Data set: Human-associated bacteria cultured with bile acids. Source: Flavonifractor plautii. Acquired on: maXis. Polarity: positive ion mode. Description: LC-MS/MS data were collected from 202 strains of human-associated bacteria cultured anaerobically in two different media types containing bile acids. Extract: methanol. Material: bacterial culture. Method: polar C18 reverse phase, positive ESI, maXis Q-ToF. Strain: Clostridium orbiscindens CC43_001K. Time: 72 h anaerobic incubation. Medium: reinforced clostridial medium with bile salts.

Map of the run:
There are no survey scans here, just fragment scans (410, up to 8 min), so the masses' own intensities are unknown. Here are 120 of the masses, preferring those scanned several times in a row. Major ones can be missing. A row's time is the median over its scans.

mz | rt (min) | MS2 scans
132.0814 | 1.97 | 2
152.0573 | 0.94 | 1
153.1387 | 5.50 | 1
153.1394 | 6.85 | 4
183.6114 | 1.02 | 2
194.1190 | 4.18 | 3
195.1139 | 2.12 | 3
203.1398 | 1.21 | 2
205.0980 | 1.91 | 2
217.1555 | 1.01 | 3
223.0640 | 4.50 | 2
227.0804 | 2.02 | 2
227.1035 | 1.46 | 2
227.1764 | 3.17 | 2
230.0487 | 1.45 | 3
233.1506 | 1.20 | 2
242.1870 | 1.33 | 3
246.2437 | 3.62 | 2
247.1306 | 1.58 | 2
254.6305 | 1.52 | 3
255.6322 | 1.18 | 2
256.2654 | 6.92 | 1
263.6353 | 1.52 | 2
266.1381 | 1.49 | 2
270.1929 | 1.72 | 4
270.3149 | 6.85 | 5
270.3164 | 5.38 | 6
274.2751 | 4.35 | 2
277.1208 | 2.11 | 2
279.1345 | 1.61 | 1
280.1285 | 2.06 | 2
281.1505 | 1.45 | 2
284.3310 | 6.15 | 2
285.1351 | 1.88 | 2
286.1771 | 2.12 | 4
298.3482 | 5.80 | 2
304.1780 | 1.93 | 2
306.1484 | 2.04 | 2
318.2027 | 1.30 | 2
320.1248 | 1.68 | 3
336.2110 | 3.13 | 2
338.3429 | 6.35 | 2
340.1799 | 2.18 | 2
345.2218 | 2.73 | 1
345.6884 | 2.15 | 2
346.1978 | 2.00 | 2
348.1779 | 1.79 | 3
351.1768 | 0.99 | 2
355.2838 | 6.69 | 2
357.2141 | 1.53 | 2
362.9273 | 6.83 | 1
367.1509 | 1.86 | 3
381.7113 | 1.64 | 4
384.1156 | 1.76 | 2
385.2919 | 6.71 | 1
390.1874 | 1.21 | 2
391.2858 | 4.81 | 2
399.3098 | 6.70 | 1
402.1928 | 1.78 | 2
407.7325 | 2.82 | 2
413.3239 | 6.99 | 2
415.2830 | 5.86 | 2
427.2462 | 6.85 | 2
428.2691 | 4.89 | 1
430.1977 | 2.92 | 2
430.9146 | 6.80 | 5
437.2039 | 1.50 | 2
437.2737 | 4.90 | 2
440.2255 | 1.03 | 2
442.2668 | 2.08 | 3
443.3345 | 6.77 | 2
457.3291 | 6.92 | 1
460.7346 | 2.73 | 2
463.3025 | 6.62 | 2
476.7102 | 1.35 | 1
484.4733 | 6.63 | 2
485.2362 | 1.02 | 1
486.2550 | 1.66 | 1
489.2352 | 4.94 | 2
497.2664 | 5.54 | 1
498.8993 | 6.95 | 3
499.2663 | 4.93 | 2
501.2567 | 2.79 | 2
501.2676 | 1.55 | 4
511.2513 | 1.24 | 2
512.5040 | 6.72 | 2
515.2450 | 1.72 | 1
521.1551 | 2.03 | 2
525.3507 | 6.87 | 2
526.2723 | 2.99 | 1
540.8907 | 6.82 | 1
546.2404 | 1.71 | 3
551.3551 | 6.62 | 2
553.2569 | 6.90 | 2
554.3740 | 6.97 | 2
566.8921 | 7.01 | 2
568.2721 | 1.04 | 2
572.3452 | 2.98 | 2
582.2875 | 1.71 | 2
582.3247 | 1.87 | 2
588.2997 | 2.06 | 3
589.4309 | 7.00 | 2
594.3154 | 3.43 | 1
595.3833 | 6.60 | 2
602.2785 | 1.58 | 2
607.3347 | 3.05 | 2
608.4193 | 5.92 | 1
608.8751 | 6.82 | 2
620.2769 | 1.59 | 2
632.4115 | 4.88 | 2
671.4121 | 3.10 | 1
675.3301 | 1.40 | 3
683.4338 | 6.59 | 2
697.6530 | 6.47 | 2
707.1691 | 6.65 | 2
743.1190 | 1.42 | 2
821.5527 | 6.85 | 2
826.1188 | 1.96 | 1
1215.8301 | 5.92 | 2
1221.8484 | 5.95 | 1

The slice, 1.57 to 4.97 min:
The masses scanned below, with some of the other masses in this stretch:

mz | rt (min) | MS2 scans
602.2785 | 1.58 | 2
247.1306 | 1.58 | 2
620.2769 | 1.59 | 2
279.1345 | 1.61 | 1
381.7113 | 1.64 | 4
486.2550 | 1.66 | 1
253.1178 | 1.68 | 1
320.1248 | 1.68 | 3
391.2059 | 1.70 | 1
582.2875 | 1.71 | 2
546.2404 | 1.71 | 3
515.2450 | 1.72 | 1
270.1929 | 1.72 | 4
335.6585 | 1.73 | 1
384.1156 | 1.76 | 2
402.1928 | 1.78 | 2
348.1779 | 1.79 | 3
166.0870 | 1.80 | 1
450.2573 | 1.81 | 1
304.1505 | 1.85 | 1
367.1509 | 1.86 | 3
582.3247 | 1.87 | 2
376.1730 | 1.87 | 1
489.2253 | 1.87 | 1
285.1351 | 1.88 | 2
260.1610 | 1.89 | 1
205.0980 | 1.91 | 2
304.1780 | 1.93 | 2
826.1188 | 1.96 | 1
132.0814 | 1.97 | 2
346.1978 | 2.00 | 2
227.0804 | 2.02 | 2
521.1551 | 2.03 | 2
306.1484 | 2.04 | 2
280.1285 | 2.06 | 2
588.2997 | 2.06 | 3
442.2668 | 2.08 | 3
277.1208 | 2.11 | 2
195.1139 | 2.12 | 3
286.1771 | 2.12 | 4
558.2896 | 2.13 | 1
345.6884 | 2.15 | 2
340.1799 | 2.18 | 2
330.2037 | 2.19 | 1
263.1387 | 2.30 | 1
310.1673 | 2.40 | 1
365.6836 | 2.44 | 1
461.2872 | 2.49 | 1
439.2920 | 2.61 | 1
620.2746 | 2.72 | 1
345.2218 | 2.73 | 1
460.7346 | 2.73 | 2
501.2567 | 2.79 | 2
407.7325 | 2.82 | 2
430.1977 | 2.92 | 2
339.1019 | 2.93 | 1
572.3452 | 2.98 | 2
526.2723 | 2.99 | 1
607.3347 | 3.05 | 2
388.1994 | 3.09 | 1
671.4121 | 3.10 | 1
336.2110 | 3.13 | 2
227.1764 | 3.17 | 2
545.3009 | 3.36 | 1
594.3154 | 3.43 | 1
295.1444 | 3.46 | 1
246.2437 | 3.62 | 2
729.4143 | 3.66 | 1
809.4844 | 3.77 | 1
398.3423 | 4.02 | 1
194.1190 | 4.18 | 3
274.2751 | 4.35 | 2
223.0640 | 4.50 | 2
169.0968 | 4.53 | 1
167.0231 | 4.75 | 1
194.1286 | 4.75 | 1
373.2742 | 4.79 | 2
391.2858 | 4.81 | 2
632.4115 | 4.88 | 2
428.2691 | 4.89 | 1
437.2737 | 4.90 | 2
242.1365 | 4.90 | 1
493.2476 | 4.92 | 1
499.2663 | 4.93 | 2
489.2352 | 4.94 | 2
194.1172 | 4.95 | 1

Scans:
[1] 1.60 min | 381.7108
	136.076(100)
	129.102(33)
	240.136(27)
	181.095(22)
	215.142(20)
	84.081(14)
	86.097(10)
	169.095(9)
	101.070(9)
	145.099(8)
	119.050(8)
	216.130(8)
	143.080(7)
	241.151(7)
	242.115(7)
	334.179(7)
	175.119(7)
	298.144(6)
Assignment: By mass alone: 86.097 C5H12N+, 84.081 C5H10N+. No confident formula. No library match.

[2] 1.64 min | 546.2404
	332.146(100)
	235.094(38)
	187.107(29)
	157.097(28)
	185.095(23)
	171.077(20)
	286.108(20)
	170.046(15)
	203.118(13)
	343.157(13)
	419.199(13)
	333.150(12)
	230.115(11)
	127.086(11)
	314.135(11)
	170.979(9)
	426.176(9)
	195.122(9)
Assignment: Best ion formula, uncertain: C22H36N5O11+.
Fragment ions: 419.199 C13H31N4O11+; 332.146 C13H22N3O7+; 314.135 C13H20N3O6+; 286.108 C16H16NO4+; 235.094 C8H15N2O6+; 230.115 C9H16N3O4+; 203.118 C12H15N2O+; 185.095 C11H11N3+•; 171.077 C7H11N2O3+; 170.046 C7H8NO4+

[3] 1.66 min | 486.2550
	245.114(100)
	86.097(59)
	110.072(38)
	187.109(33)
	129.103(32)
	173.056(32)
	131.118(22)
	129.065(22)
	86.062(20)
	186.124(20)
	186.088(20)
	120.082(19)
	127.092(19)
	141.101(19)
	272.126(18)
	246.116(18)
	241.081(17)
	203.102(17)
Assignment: Best ion formula, uncertain: C21H36N5O8+. This scan alone may not settle the call.
Fragment ions: 245.114 C10H17N2O5+; 187.109 C8H15N2O3+; 186.124 C8H16N3O2+; 186.088 C7H12N3O3+; 173.056 C6H9N2O4+; 131.118 C6H15N2O+; 129.103 C6H13N2O+; 110.072 C5H8N3+; 86.097 C5H12N+

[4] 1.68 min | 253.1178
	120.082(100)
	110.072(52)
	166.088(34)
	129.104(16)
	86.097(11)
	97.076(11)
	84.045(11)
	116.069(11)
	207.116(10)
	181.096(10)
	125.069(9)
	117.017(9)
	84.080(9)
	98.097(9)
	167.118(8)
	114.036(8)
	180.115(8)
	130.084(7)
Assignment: Best ion formula, uncertain: C12H17N2O4+.
Fragment ions: 167.118 C9H15N2O+ (loss of C3H2O3); 166.088 C9H12NO2+ (loss of C3H5NO2); 120.082 C8H10N+; 98.097 C6H12N+; 97.076 C5H9N2+; 86.097 C5H12N+; 84.045 C4H6NO+
Candidates for C12H16N2O4 [M+H]+, with the chance of each: 0.22 Ser-phe, NC(CO)C(=O)NC(Cc1ccccc1)C(=O)O; 0.04 H-Phe-Ser-OH, NC(Cc1ccccc1)C(=O)NC(CO)C(=O)O; 0.74 something else

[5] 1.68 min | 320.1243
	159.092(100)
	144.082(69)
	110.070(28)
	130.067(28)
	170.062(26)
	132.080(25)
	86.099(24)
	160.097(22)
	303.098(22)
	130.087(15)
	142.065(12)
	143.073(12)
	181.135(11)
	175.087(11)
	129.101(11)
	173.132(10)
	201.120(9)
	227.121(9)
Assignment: Likely Tryptophyl-Aspartate, NC(Cc1c[nH]c2ccccc12)C(=O)NC(CC(=O)O)C(=O)O or a close isomer (C15H17N3O5, [M+H]+). Likely class: Carboxylic acids and derivatives.
Fragment ions: 303.098 C15H15N2O5+ (loss of NH3); 175.087 C10H11N2O+; 173.132 C13H17+; 170.062 C11H8NO+; 159.092 C10H11N2+; 144.082 C10H10N+; 143.073 C10H9N+•; 130.087 C6H12NO2+; 130.067 C9H8N+

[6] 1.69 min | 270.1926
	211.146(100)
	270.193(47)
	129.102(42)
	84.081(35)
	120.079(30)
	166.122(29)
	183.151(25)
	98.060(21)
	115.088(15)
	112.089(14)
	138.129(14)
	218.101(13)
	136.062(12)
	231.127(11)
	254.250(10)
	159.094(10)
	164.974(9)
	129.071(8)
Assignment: Best ion formula, uncertain: C12H24N5O2+. This scan alone may not settle the call.
Fragment ions: 270.193 precursor; 211.146 C11H19N2O2+ (loss of CH5N3); 166.122 C8H14N4+•; 138.129 C9H16N+; 136.062 C5H6N5+; 129.102 C6H13N2O+; 98.060 C5H8NO+; 84.081 C5H10N+
Candidates for C12H23N5O2 [M+H]+, with the chance of each: 0.25 cyclo(L-Leu-Arg), CC(C)CC1NC(=O)C(CCCNC(=N)N)NC1=O; 0.04 CCC(C)C1NC(=O)C(CCCNC(=N)N)NC1=O (in silico); 0.71 something else

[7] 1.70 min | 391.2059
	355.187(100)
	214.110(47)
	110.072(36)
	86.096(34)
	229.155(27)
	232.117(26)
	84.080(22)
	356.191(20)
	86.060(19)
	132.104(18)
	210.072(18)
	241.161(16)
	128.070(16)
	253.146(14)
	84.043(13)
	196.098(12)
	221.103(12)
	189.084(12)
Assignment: Likely formula C17H30N2O8 ([M+H]+, ion C17H31N2O8+). This scan alone may not settle the call.
Fragment ions: 355.187 C17H27N2O6+ (loss of 2 H2O); 253.146 C14H21O4+; 229.155 C11H21N2O3+; 221.103 C9H17O6+; 214.110 C13H14N2O+•; 196.098 C10H14NO3+; 86.060 C4H8NO+

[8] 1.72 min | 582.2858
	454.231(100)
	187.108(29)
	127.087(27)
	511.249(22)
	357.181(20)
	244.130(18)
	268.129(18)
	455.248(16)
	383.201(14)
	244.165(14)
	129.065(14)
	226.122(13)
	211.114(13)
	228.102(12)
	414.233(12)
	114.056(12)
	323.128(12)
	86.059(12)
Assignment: By mass alone: 127.087 C6H11N2O+, 114.056 C5H8NO2+. No confident formula. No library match.

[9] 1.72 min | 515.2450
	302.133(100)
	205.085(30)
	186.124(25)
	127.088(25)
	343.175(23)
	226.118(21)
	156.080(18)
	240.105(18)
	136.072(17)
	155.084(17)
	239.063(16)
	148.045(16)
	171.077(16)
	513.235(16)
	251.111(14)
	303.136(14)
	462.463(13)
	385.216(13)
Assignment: Likely formula C21H34N6O9 ([M+H]+, ion C21H35N6O9+). This scan alone may not settle the call.
Fragment ions: 302.133 C7H20N5O8+; 251.111 C6H15N6O5+; 186.124 C8H16N3O2+; 171.077 C7H11N2O3+; 136.072 C3H10N3O3+; 127.088 C6H11N2O+
Candidates for C21H34N6O9 [M+H]+, with the chance of each: 0.15 CC(C)C(NC(=O)C(N)CC(N)=O)C(=O)N1CCCC1C(=O)NCC(=O)NC(CCC(=O)O)C(=O)O (in silico); 0.85 something else

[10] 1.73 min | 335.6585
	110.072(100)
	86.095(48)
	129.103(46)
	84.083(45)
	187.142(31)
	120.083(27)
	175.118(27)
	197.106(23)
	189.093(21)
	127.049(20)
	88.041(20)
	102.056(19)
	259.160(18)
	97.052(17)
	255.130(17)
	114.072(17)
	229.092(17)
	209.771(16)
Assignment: By mass alone: 102.056 C4H8NO2+, 88.041 C3H6NO2+. No confident formula. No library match.

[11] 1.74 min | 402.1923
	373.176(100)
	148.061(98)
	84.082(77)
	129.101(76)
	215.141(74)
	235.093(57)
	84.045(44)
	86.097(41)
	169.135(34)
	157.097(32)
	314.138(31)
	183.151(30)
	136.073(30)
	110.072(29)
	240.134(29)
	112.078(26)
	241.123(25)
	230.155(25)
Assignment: By mass alone: 169.135 C9H17N2O+, 86.097 C5H12N+, 84.045 C4H6NO+. Commonly read as 86.097 (leucine or isoleucine immonium), 84.045 (glutamate or glutamine fragment), though other structures fit. No confident formula. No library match.

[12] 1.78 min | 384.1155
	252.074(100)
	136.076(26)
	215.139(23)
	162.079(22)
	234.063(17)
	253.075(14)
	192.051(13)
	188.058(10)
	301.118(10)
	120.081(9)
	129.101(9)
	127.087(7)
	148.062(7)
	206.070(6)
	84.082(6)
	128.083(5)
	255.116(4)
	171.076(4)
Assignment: Likely S-N6-succinyladenosine, O=C(O)CC(Nc1ncnc2c1ncn2C1OC(CO)C(O)C1O)C(=O)O (C14H17N5O8, [M+H]+).
Fragment ions: 252.074 C9H10N5O4+ (piece *n1cnc2c(NC(CC(=O)O)C(=O)O)ncnc21); 192.051 C6H10NO6+; 188.058 C8H6N5O+; 171.076 C7H11N2O3+; 162.079 C7H8N5+; 148.062 C6H6N5+; 136.076 C8H10NO+; 128.083 C5H10N3O+; 127.087 C6H11N2O+; 120.081 C8H10N+
Candidates for C14H17N5O8 [M+H]+, with the chance of each: 0.79 S-N6-succinyladenosine, O=C(O)CC(Nc1ncnc2c1ncn2C1OC(CO)C(O)C1O)C(=O)O; 0.21 something else

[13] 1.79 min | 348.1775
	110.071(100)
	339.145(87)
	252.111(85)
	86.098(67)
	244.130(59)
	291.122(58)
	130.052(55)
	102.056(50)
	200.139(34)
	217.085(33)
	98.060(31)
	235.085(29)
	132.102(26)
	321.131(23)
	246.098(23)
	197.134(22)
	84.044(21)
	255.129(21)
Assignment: Best ion formula, uncertain: C14H26N3O7+. This scan alone may not settle the call.
Fragment ions: 252.111 C12H16N2O4+•; 246.098 C10H16NO6+; 244.130 C10H18N3O4+; 235.085 C12H13NO4+•; 217.085 C11H11N3O2+•; 200.139 C9H18N3O2+; 132.102 C6H14NO2+; 130.052 C8H6N2+•; 110.071 C5H8N3+; 102.056 C4H8NO2+; 98.060 C5H8NO+; 84.044 C4H6NO+

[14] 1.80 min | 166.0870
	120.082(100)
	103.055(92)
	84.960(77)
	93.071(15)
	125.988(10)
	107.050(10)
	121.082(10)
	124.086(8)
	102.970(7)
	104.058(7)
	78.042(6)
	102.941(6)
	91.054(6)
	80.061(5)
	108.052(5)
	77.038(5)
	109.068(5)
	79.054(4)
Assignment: Likely Phenylalanine, NC(Cc1ccccc1)C(=O)O (C9H11NO2, [M+H]+). This scan alone may not settle the call.
Fragment ions: 120.082 C8H10N+ phenylalanine immonium; 107.050 C7H7O+ (loss of C2H5NO); 103.055 C8H7+ (loss of CH5NO2); 93.071 C7H9+ (piece *Cc1ccccc1); 91.054 C7H7+ benzyl/tropylium; 79.054 C6H7+ (piece *c1ccccc1)
Candidates for C9H11NO2 [M+H]+, with the chance of each: 0.76 Phenylalanine, NC(Cc1ccccc1)C(=O)O; 0.24 something else

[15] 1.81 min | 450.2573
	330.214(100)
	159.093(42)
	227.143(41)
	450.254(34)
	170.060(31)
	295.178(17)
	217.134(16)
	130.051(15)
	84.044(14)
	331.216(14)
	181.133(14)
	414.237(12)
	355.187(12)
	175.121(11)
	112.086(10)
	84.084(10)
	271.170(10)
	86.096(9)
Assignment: Neutral losses: 2 H2O to 414.237. By mass alone: 159.093 C10H11N2+, 130.051 C5H8NO3+, 86.096 C5H12N+, 84.044 C4H6NO+. Commonly read as 159.093 (tryptophan immonium), though other structures fit. No confident formula. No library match.

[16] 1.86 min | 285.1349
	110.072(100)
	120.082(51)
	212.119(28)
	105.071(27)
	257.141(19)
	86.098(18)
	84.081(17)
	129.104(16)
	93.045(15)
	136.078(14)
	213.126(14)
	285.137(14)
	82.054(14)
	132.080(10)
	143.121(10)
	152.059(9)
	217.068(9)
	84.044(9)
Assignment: Best ion formula, uncertain: C15H17N4O2+.
Fragment ions: 285.137 precursor; 257.141 C14H17N4O+ (loss of CO); 213.126 C13H15N3+•; 212.119 C13H14N3+ (loss of C2H3NO2); 132.080 C9H10N+; 120.082 C8H10N+; 110.072 C5H8N3+; 105.071 C8H9+; 93.045 C5H5N2+; 84.081 C5H10N+; 84.044 C4H6NO+
Candidates for C15H16N4O2 [M+H]+, with the chance of each: 0.39 CYCLO(-HIS-PHE), O=C1NC(Cc2cnc[nH]2)C(=O)NC1Cc1ccccc1; 0.61 something else

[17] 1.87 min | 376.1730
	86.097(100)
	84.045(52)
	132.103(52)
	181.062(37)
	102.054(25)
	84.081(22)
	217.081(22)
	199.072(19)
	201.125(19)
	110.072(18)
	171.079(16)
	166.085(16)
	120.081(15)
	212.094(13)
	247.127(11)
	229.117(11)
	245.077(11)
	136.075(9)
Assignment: [M+H]+ of C15H25N3O8; a weak lead is Glu-Asp-Ile, CCC(C)C(NC(=O)C(CC(=O)O)NC(=O)C(N)CCC(=O)O)C(=O)O or something close to it. Likely class: Polypeptides.
Fragment ions: 245.077 C9H13N2O6+; 212.094 C10H14NO4+; 201.125 C9H17N2O3+; 199.072 C8H11N2O4+; 181.062 C8H9N2O3+; 171.079 C10H9N3+•; 132.103 C6H14NO2+; 120.081 C8H10N+; 110.072 C5H8N3+; 86.097 C5H12N+; 84.081 C5H10N+; 84.045 C4H6NO+
Candidates for C15H25N3O8 [M+H]+, with the chance of each: 0.27 Glu-Asp-Ile, CCC(C)C(NC(=O)C(CC(=O)O)NC(=O)C(N)CCC(=O)O)C(=O)O; 0.05 Glu-Asp-Leu, CC(C)CC(NC(=O)C(CC(=O)O)NC(=O)C(N)CCC(=O)O)C(=O)O; 0.68 something else

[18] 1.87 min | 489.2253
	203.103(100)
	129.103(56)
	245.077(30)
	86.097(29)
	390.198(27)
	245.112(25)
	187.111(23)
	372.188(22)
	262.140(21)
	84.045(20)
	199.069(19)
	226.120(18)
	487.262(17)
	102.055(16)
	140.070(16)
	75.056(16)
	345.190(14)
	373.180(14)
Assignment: By mass alone: 102.055 C4H8NO2+, 86.097 C5H12N+, 84.045 C4H6NO+, 75.056 C2H7N2O+. Commonly read as 86.097 (leucine or isoleucine immonium), 84.045 (glutamate or glutamine fragment), though other structures fit. No confident formula. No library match.

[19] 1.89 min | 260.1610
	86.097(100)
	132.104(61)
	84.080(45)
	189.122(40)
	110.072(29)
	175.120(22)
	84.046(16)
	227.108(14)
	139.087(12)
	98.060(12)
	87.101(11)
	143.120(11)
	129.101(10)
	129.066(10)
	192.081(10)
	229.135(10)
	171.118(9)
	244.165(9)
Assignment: Likely formula C11H21N3O4 ([M+H]+, ion C11H22N3O4+). This scan alone may not settle the call.
Fragment ions: 139.087 C7H11N2O+; 129.066 C5H9N2O2+; 110.072 C5H8N3+; 98.060 C5H8NO+; 86.097 C5H12N+; 84.080 C5H10N+
Candidates for C11H21N3O4 [M+H]+, with the chance of each: 0.18 Gly-Ala-Ile, CCC(C)C(NC(=O)C(C)NC(=O)CN)C(=O)O; 0.09 Ala-Gly-Ile, CCC(C)C(NC(=O)CNC(=O)C(C)N)C(=O)O; 0.05 Leucyl-Gamma-glutamate, CC(C)CC(N)C(=O)NC(=O)CCC(N)C(=O)O; 0.68 something else

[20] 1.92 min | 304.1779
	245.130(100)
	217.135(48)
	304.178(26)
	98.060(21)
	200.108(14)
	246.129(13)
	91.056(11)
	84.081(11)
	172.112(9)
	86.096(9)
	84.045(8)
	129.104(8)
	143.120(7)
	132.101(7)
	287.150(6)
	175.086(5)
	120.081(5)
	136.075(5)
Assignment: Likely N=C(N)NCCCC1NC(=O)C(Cc2ccccc2)NC1=O or a close isomer (C15H21N5O2, [M+H]+). Likely class: Carboxylic acids and derivatives.
Fragment ions: 304.178 precursor; 245.130 C14H17N2O2+ (loss of CH5N3); 217.135 C13H17N2O+ (loss of C2H5N3O); 200.108 C13H14NO+; 172.112 C12H14N+; 120.081 C8H10N+; 98.060 C5H8NO+; 91.056 C7H7+; 86.096 C5H12N+; 84.081 C5H10N+; 84.045 C4H6NO+

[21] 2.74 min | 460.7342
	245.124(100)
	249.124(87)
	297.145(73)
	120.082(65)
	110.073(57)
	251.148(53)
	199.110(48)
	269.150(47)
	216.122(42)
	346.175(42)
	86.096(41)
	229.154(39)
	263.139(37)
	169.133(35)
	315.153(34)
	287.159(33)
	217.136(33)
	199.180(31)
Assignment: By mass alone: 120.082 C8H10N+, 86.096 C5H12N+. Commonly read as 120.082 (phenylalanine immonium), 86.096 (leucine or isoleucine immonium), though other structures fit. No confident formula. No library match.

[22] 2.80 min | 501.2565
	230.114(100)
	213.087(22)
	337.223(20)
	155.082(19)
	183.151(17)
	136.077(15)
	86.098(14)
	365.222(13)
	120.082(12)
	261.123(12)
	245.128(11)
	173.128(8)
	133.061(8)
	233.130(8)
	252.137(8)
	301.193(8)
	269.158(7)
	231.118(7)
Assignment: By mass alone: 136.077 C8H10NO+, 120.082 C8H10N+, 86.098 C5H12N+. No confident formula. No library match.

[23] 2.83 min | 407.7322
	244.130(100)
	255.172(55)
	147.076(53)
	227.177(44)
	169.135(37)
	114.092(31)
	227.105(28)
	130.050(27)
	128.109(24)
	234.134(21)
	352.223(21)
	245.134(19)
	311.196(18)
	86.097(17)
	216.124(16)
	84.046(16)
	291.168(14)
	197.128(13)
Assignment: By mass alone: 169.135 C9H17N2O+, 147.076 C5H11N2O3+, 130.050 C5H8NO3+, 114.092 C6H12NO+, 86.097 C5H12N+, 84.046 C4H6NO+. Commonly read as 86.097 (leucine or isoleucine immonium), 84.046 (glutamate or glutamine fragment), though other structures fit. No confident formula. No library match.

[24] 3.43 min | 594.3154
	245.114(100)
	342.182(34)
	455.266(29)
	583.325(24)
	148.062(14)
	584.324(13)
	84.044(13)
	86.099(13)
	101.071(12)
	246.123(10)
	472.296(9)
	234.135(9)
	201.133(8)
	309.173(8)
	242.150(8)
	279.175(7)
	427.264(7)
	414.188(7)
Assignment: By mass alone: 101.071 C4H9N2O+, 84.044 C4H6NO+. No confident formula. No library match.

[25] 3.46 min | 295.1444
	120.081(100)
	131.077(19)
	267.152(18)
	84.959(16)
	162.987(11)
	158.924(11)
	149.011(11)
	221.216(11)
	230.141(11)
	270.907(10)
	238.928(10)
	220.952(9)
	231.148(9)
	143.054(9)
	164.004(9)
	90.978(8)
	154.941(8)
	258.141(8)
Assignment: Likely formula C18H18N2O2 ([M+H]+, ion C18H19N2O2+).
Fragment ions: 267.152 C17H19N2O+ (loss of CO); 120.081 C8H10N+

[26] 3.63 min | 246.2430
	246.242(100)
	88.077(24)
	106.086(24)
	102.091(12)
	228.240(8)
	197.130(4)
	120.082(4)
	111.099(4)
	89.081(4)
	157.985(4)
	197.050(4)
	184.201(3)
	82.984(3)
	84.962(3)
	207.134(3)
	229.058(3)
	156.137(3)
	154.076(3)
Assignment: Ion formula C14H32NO2+; adduct and structure open.

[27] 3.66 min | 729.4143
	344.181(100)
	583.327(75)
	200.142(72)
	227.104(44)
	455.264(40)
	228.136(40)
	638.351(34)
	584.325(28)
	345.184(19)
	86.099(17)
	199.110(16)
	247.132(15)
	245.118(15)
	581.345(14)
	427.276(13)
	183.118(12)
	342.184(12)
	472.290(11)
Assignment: Neutral losses: C3H9NO2 to 638.351. No confident formula. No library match.

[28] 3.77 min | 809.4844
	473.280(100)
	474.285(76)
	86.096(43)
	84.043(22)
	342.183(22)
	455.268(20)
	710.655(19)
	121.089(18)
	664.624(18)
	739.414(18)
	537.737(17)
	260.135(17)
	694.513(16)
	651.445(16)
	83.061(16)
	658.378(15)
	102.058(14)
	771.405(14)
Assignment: By mass alone: 86.096 C5H12N+, 83.061 C4H7N2+. Commonly read as 86.096 (leucine or isoleucine immonium), though other structures fit. No confident formula. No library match.

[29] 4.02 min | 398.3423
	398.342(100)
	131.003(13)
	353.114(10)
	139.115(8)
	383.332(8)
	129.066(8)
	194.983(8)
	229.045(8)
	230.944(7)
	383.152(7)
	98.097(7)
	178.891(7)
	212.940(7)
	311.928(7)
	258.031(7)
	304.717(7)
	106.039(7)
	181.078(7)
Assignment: By mass alone: 129.066 C5H9N2O2+, 98.097 C6H12N+. No confident formula. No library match.

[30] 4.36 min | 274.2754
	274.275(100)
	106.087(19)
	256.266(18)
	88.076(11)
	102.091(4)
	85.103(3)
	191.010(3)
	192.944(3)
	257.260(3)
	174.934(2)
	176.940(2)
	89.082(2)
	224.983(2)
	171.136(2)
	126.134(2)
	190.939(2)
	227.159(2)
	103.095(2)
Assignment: [M+H]+ of C16H35NO2; a weak lead is Lauryldiethanolamine, CCCCCCCCCCCCN(CCO)CCO or something close to it. Likely class: Organonitrogen compounds.
Fragment ions: 274.275 precursor; 256.266 C16H34NO+ (loss of H2O); 106.087 C4H12NO2+; 102.091 C5H12NO+; 88.076 C4H10NO+

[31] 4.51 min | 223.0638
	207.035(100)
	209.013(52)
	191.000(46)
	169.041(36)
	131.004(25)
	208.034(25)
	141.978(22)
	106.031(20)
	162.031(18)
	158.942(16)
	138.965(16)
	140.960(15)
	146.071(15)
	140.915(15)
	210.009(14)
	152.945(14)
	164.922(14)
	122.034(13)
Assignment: Best ion formula, uncertain: C9H19S3+. This scan alone may not settle the call. Much of the strong signal is not assigned to this ion.

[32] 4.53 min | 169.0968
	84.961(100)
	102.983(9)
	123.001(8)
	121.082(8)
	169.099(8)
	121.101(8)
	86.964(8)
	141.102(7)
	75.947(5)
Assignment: Best ion formula, uncertain: C8H13N2O2+. This scan alone may not settle the call. Much of the strong signal is not assigned to this ion.

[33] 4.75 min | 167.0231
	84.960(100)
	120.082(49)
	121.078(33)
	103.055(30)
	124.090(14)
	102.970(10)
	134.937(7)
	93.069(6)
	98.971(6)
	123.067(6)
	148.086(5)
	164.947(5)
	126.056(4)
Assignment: No confident formula. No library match.

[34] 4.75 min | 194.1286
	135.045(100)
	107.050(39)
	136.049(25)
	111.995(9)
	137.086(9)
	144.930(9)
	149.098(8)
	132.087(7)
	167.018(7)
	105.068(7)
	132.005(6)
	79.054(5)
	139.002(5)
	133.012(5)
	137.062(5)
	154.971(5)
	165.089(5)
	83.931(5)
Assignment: Best ion formula, uncertain: C10H16N3O+. This spectrum alone may not be enough to confirm it. Much of the strong signal is not assigned to this ion.

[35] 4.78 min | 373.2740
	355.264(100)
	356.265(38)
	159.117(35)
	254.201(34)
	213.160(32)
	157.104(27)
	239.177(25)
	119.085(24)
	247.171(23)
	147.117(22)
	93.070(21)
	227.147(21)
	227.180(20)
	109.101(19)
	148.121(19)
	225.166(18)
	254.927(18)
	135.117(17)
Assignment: Ion formula C24H37O3+; adduct and structure open.

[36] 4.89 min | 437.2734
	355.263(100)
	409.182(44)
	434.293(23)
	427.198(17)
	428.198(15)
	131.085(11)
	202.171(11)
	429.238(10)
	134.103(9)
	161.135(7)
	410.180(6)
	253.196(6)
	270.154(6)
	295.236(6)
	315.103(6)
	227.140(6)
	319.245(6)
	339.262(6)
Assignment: Best ion formula, uncertain: C25H41O4S+. This scan alone may not settle the call.
Fragment ions: 355.263 C24H35O2+; 319.245 C24H31+; 253.196 C19H25+; 131.085 C10H11+

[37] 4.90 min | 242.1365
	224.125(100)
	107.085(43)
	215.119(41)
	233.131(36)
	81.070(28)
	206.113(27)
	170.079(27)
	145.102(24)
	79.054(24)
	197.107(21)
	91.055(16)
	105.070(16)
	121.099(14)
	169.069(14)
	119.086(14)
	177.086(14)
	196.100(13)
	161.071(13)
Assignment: By mass alone: 107.085 C8H11+. No confident formula. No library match.

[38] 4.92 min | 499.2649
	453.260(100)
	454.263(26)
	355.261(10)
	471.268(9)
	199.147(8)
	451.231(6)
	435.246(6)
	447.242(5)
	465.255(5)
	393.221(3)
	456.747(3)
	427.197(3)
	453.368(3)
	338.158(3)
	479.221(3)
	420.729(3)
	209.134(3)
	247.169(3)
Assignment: Best ion formula, uncertain: C27H40NaO7+. This scan alone may not settle the call.
Fragment ions: 453.260 C26H38NaO5+ (loss of CH2O2); 447.242 C25H35O7+ (loss of C2H5Na); 355.261 C22H36NaO2+

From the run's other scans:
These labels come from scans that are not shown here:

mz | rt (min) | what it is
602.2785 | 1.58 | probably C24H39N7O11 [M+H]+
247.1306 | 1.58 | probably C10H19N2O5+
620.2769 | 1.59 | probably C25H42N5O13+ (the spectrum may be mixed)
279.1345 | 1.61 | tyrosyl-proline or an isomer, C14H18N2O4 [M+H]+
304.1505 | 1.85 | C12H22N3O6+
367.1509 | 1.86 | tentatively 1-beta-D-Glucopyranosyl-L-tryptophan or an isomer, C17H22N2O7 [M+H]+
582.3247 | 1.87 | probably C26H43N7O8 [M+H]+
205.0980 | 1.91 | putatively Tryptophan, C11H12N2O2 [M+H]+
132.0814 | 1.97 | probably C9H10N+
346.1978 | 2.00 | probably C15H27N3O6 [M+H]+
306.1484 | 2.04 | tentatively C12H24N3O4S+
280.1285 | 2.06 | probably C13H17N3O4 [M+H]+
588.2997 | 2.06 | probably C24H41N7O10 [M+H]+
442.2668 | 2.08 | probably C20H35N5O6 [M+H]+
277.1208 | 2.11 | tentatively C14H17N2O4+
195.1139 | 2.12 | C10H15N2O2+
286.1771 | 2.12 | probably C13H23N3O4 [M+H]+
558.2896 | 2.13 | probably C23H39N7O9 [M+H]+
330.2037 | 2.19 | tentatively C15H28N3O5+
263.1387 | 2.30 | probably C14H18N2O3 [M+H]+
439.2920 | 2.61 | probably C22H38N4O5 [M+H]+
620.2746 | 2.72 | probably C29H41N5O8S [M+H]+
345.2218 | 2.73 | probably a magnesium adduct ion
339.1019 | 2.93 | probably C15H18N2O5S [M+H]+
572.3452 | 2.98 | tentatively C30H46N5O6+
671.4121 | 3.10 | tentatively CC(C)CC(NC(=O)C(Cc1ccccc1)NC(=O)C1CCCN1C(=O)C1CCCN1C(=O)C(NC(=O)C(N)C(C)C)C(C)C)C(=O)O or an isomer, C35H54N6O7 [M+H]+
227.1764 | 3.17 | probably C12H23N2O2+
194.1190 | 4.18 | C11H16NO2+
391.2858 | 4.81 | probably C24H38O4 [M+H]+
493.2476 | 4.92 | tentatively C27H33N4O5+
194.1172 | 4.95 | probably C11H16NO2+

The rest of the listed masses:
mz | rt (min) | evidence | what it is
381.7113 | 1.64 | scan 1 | not assigned
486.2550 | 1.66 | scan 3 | tentatively C21H36N5O8+
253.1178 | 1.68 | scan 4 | tentatively C12H17N2O4+
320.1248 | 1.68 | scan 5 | likely Tryptophyl-Aspartate or an isomer, C15H17N3O5 [M+H]+
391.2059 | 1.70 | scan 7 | probably C17H30N2O8 [M+H]+
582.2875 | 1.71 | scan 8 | not assigned
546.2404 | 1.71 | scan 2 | tentatively C22H36N5O11+
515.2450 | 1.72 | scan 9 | probably C21H34N6O9 [M+H]+
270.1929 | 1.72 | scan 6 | tentatively C12H24N5O2+
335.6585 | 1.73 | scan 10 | not assigned
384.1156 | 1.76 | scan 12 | likely S-N6-succinyladenosine, C14H17N5O8 [M+H]+
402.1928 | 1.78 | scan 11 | not assigned
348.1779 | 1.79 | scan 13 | tentatively C14H26N3O7+
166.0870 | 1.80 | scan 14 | likely Phenylalanine, C9H11NO2 [M+H]+
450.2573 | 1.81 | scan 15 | not assigned
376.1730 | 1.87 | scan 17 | tentatively Glu-Asp-Ile or an isomer, C15H25N3O8 [M+H]+
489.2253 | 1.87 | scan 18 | not assigned
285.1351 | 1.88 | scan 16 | tentatively C15H17N4O2+
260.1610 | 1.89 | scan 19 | probably C11H21N3O4 [M+H]+
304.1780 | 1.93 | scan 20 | likely N=C(N)NCCCC1NC(=O)C(Cc2ccccc2)NC1=O or an isomer, C15H21N5O2 [M+H]+
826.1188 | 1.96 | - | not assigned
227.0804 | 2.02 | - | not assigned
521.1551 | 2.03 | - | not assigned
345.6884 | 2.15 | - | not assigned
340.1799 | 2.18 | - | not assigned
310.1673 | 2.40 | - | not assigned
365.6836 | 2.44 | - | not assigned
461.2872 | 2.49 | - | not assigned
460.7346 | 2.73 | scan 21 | not assigned
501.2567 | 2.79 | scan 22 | not assigned
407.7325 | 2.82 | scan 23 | not assigned
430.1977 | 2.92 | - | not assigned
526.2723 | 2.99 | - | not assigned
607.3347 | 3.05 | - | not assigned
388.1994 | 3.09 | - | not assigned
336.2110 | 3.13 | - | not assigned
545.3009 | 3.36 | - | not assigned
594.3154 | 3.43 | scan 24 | not assigned
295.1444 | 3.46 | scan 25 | probably C18H18N2O2 [M+H]+
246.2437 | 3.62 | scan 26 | probably C14H32NO2+
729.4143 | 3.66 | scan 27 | not assigned
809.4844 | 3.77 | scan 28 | not assigned
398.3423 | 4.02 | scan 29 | not assigned
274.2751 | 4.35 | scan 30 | tentatively Lauryldiethanolamine or an isomer, C16H35NO2 [M+H]+, usually a lab contaminant
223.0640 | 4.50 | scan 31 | tentatively C9H19S3+ (the spectrum may be mixed)
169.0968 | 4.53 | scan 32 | tentatively C8H13N2O2+ (the spectrum may be mixed)
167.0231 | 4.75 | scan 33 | not assigned
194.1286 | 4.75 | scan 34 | tentatively C10H16N3O+ (the spectrum may be mixed)
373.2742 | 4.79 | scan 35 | probably C24H37O3+
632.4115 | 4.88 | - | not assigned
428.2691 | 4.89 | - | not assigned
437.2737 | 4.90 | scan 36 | tentatively C25H41O4S+
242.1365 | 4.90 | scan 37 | not assigned
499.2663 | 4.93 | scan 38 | tentatively C27H40NaO7+
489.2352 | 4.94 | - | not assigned